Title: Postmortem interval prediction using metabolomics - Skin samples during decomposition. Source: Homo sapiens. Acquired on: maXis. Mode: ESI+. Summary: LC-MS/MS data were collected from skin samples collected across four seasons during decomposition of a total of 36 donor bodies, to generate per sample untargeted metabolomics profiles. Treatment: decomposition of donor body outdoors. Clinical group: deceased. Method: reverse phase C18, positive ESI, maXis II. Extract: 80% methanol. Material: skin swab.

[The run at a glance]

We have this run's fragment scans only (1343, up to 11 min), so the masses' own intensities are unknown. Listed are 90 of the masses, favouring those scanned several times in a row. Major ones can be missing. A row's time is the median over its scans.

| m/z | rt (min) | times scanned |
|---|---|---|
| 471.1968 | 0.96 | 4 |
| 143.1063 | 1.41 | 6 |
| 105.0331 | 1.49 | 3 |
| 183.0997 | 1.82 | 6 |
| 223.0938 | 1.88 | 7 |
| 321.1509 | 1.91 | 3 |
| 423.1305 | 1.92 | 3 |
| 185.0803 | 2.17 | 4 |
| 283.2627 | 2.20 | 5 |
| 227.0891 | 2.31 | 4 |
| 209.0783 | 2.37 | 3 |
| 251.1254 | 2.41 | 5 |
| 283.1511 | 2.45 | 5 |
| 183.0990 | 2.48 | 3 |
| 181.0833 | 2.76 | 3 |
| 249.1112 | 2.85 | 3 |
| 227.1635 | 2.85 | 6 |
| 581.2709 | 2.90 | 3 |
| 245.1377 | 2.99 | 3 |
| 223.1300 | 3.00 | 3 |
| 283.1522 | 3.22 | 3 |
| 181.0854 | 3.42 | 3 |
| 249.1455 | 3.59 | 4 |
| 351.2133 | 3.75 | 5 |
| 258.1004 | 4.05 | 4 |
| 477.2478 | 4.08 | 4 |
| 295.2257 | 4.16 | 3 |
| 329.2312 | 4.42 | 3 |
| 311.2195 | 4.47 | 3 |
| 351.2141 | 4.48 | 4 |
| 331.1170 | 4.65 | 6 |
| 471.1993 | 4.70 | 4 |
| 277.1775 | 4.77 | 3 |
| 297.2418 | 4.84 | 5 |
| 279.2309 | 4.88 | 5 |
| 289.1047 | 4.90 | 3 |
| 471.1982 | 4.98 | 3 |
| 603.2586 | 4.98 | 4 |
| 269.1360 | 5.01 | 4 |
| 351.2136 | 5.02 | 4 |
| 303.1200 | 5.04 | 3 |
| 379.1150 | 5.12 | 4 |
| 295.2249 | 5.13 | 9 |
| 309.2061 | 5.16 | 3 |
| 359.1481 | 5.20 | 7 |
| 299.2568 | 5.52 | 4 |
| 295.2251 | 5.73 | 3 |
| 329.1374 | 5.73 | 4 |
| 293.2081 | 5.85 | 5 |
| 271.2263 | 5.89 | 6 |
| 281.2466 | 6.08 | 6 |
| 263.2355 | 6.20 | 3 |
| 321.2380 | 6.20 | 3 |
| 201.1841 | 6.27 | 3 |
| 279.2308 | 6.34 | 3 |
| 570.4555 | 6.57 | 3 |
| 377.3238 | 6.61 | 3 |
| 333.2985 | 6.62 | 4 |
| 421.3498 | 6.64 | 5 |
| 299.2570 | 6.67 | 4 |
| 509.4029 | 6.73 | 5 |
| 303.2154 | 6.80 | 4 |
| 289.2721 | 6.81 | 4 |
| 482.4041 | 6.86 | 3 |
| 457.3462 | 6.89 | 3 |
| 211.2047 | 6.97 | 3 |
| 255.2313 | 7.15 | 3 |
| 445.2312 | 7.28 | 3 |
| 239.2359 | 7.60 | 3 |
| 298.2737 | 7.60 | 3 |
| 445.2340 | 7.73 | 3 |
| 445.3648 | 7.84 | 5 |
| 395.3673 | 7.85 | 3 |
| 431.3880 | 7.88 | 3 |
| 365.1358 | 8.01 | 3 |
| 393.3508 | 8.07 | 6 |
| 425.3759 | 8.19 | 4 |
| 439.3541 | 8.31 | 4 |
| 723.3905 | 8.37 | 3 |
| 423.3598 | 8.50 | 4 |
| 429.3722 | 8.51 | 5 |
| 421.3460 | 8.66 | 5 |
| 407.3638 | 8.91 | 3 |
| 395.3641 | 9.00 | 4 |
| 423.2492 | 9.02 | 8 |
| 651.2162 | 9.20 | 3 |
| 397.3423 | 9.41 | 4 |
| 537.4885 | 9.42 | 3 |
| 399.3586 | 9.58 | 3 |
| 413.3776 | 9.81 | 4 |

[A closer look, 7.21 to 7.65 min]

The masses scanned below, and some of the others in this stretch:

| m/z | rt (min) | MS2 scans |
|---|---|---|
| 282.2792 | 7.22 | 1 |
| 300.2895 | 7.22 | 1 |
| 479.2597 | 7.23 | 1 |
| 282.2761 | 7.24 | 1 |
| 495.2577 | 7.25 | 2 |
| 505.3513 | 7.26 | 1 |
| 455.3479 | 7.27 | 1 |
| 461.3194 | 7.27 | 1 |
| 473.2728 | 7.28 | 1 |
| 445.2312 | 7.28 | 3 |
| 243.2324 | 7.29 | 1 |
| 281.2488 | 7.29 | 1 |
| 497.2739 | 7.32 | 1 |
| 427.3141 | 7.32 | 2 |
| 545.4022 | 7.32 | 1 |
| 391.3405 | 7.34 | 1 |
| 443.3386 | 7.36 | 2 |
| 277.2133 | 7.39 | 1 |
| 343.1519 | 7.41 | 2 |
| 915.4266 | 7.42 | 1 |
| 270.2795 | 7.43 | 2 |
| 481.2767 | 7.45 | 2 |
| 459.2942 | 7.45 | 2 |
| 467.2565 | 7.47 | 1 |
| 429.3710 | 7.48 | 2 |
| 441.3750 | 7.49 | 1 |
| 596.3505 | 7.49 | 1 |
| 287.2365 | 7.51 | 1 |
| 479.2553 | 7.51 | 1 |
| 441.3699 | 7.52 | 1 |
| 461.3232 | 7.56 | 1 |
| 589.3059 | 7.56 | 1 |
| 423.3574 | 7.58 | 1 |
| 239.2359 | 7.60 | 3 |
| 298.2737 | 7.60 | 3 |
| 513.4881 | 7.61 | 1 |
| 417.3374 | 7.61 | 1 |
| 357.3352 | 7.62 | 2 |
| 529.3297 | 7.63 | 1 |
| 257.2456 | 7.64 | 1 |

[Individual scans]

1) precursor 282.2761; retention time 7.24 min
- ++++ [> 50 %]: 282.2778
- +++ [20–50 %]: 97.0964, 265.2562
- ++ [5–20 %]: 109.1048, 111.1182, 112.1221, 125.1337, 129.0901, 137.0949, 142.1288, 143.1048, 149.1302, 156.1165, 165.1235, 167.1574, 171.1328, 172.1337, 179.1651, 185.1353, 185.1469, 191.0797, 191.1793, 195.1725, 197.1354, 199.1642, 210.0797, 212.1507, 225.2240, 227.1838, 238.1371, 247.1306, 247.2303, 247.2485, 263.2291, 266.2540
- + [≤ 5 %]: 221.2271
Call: Composition C18H36NO+; not identified further. A better scan would help confirm this.

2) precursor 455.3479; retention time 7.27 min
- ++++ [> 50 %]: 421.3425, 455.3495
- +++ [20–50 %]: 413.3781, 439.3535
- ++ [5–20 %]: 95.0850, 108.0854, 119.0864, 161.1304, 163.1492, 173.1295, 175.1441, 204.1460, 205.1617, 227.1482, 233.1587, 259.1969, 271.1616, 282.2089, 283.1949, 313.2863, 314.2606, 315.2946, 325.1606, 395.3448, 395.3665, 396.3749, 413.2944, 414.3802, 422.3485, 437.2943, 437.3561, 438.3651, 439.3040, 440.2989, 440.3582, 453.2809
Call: Best ion formula, uncertain: C30H47O3+.

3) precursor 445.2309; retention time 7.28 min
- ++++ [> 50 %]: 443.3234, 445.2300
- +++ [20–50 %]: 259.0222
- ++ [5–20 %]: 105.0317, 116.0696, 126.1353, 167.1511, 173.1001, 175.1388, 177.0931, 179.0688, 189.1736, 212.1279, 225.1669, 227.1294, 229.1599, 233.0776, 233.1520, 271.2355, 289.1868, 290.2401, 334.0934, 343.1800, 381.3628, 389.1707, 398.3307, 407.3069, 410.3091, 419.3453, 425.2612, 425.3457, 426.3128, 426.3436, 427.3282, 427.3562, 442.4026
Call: Losses from the precursor: C4H8 to 389.1707. Small ions: 116.0696 C5H10NO2+. No confident formula. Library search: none.

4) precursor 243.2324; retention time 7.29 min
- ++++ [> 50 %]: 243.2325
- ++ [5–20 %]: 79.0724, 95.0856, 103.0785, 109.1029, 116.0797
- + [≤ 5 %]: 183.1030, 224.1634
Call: Composition C15H31O2+; not identified further. A better scan would help confirm this.

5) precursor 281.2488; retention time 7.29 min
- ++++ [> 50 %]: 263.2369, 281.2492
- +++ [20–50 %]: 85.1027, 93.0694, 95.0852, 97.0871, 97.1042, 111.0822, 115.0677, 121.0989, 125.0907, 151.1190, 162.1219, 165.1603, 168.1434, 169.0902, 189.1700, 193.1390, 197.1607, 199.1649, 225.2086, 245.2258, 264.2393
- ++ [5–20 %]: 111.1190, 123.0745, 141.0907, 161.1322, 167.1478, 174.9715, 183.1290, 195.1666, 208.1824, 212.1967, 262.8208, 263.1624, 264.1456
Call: Best ion formula, uncertain: C18H33O2+. Some main peaks are unassigned, so the spectrum may be mixed.

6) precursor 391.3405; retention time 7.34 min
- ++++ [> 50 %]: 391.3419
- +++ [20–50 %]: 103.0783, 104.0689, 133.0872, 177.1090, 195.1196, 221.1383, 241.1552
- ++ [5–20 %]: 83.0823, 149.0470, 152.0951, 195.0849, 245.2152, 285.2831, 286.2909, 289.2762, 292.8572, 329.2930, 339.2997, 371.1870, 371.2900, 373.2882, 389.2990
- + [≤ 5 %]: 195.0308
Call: Best ion formula, uncertain: C22H47O5+. A better scan would help confirm this. Some main peaks are unassigned, so the spectrum may be mixed.

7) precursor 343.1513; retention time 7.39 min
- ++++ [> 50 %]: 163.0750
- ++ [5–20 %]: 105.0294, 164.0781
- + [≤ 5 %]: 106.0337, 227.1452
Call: [M+H]+ of C20H22O5; a weak lead is Di(propylene glycol) dibenzoate, CC(COCC(C)OC(=O)c1ccccc1)OC(=O)c1ccccc1 or something close to it. A better scan would help confirm this.
Ranked candidates for C20H22O5 [M+H]+: Di(propylene glycol) dibenzoate, CC(COCC(C)OC(=O)c1ccccc1)OC(=O)c1ccccc1: 0.35; 3-(3-benzoyloxypropoxy)propyl benzoate, O=C(OCCCOCCCOC(=O)c1ccccc1)c1ccccc1: 0.04; 2-(2-benzoyloxypropoxy)propyl benzoate, CC(COC(=O)c1ccccc1)OCC(C)OC(=O)c1ccccc1: 0.03; not listed: 0.58
Fragment ions: 163.0750 C10H11O2+ (C10H12O3 lost)

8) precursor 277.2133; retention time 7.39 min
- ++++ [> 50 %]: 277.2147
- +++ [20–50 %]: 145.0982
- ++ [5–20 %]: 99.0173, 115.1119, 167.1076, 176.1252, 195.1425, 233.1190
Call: Best ion formula, uncertain: C18H29O2+. A better scan would help confirm this.

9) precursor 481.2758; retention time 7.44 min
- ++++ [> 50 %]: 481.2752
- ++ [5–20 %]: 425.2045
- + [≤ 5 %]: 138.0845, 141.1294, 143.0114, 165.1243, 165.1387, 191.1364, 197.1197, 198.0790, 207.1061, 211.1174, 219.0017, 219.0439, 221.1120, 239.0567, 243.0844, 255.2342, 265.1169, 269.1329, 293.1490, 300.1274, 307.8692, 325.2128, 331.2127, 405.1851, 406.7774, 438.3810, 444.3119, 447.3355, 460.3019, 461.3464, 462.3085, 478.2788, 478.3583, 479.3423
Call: Composition C24H42NaO8+; not identified further. This ion alone may not settle the call.

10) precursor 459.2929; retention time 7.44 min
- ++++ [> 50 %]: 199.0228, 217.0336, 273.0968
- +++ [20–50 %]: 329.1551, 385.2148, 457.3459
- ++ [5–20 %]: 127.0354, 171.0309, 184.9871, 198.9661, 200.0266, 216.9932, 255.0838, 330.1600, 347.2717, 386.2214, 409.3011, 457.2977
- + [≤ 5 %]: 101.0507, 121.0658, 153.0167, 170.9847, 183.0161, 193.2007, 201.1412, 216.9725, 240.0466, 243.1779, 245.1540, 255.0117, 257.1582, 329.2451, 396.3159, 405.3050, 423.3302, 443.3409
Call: Best ion formula, uncertain: C24H43O8+. A better scan would help confirm this.
Ranked candidates for C24H42O8 [M+H]+: tetratert-butyl butane-1,2,3,4-tetracarboxylate, CC(C)(C)OC(=O)CC(C(=O)OC(C)(C)C)C(CC(=O)OC(C)(C)C)C(=O)OC(C)(C)C: 0.11; tetratert-butyl butane-1,1,4,4-tetracarboxylate, CC(C)(C)OC(=O)C(CCC(C(=O)OC(C)(C)C)C(=O)OC(C)(C)C)C(=O)OC(C)(C)C: 0.05; tetrabutyl butane-1,2,2,4-tetracarboxylate, CCCCOC(=O)CCC(CC(=O)OCCCC)(C(=O)OCCCC)C(=O)OCCCC: 0.03; not listed: 0.81
Fragment ions: 121.0658 C8H9O+; 153.0167 C7H5O4+; 199.0228 C8H7O6+; 217.0336 C8H9O7+; 273.0968 C12H17O7+ (C12H26O lost); 329.2451 C22H33O2+

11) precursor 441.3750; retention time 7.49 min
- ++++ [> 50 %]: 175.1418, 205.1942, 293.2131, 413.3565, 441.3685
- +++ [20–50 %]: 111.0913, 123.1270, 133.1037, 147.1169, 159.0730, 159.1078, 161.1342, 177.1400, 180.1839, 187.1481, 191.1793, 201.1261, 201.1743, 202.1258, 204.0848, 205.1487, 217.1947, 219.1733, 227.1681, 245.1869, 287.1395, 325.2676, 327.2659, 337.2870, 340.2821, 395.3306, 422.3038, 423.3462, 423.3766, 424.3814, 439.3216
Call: Best ion formula, uncertain: C30H49O2+. A better scan would help confirm this. Some main peaks are unassigned, so the spectrum may be mixed.

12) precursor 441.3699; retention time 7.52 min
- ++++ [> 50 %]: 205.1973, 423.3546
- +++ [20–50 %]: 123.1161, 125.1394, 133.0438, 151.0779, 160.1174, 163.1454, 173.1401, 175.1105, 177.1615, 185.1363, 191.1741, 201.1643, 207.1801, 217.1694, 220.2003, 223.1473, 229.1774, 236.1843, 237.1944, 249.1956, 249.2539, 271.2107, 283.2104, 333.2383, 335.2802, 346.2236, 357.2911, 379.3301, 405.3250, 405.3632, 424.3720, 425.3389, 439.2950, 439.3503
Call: Best ion formula, uncertain: C30H49O2+. Some main peaks are unassigned, so the spectrum may be mixed.

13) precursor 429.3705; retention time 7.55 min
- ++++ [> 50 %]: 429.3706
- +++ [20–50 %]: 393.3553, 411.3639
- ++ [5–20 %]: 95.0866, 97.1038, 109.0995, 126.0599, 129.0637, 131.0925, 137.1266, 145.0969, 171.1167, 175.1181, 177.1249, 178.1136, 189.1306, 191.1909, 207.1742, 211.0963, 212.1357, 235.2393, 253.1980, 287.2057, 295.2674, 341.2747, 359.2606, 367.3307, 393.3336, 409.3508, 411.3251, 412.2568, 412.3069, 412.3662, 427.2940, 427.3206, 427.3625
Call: Best ion formula, uncertain: C29H49O2+.

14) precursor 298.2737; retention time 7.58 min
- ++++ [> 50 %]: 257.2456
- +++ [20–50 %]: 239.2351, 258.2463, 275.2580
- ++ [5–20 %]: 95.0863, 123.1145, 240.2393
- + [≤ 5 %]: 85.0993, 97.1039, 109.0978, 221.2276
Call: Composition C18H36NO2+; not identified further.
Fragment ions: 95.0863 C7H11+; 239.2351 C16H31O+ (C2H5NO lost); 257.2456 C16H33O2+ (C2H3N lost)

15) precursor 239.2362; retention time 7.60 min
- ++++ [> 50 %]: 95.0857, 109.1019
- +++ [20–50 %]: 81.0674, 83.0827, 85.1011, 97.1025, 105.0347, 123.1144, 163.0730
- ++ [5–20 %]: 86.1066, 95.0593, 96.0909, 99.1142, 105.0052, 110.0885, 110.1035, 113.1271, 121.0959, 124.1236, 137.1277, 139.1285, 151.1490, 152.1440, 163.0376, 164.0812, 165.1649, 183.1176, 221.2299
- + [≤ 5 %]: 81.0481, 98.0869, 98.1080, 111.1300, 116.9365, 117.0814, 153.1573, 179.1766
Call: [M+H-H2O]+ of C16H32O2; a weak lead is Palmitic acid, CCCCCCCCCCCCCCCC(=O)O or something close to it.
Fragment ions: 85.1011 C6H13+ (C10H18O lost); 95.0857 C7H11+ (C9H20O lost); 97.1025 C7H13+ (C9H18O lost); 109.1019 C8H13+ (C8H18O lost); 151.1490 C11H19+ (C5H12O lost); 165.1649 C12H21+ (C4H10O lost)

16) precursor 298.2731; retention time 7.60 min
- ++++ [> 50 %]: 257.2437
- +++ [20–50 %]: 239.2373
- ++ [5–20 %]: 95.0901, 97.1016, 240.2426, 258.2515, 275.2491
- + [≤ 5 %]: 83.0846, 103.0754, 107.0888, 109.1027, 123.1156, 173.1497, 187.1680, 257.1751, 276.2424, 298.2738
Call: Composition C18H36NO2+; not identified further. Some main peaks are unassigned, so the spectrum may be mixed.

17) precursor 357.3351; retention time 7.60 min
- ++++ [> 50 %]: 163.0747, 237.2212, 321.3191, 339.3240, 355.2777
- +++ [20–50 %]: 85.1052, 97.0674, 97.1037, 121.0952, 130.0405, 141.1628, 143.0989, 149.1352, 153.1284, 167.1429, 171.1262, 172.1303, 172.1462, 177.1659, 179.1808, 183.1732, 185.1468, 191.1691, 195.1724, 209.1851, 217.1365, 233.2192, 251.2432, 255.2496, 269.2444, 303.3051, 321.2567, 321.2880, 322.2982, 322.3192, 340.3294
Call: Best ion formula, uncertain: C22H45O3+. A better scan would help confirm this. Some main peaks are unassigned, so the spectrum may be mixed.

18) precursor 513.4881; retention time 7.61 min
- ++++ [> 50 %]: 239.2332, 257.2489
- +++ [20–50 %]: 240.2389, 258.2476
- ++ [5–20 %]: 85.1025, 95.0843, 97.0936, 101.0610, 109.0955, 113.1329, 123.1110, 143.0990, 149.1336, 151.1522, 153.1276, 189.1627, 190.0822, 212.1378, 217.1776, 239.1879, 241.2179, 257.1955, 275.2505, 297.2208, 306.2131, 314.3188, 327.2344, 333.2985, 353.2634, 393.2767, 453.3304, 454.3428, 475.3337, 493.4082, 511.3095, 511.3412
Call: Elutes with scan 15, and the two masses fit one molecule, C16H32O2, as [M+H-H2O]+ there and [2M+H]+ here. The ion is then C32H65O4+.

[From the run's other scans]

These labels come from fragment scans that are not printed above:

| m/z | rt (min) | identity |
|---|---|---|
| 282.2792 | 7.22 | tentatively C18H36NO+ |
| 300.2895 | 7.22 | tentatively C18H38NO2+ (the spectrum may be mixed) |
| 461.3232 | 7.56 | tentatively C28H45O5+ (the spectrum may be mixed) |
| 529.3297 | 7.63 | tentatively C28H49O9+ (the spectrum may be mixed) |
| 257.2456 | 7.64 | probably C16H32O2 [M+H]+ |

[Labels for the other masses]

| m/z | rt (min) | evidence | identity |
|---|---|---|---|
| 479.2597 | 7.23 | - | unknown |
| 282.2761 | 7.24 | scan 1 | probably C18H36NO+ |
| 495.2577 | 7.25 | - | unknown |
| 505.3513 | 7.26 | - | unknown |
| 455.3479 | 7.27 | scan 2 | tentatively C30H47O3+ |
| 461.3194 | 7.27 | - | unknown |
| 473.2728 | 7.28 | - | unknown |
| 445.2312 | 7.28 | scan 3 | unknown |
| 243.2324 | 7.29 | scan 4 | probably C15H31O2+ |
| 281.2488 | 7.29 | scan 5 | tentatively C18H33O2+ (the spectrum may be mixed) |
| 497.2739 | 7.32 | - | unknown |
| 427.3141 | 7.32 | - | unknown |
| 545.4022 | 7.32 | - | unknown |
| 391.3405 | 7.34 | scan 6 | tentatively C22H47O5+ (the spectrum may be mixed) |
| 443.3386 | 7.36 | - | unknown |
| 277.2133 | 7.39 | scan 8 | tentatively C18H29O2+ |
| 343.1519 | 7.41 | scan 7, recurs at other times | tentatively Di(propylene glycol) dibenzoate or an isomer, C20H22O5 [M+H]+, usually a lab contaminant (perhaps background, or a peak's tail) |
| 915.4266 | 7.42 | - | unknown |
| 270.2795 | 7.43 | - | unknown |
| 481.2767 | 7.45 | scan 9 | probably C24H42NaO8+ |
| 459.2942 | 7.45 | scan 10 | tentatively C24H43O8+ |
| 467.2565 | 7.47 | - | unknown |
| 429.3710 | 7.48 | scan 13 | tentatively C29H49O2+ |
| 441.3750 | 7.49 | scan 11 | tentatively C30H49O2+ (the spectrum may be mixed) |
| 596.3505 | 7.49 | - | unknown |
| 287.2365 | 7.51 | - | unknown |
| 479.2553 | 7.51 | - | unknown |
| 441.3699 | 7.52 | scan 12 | tentatively C30H49O2+ (the spectrum may be mixed) |
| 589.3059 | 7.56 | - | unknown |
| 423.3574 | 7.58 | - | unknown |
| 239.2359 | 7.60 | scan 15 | tentatively Palmitic acid or an isomer, C16H32O2 [M+H-H2O]+ |
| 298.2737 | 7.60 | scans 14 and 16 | C18H36NO2+ |
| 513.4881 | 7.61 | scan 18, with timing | probably [2M+H]+ of the molecule that gives 239.2359 (tentatively Palmitic acid or an isomer) |
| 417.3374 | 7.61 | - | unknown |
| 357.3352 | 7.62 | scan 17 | tentatively C22H45O3+ (the spectrum may be mixed) |

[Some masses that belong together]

- At 7.60 min, 2 masses probably come from one molecule, tentatively Palmitic acid or an isomer (C16H32O2): 239.2359 [M+H-H2O]+ and 513.4881 [2M+H]+.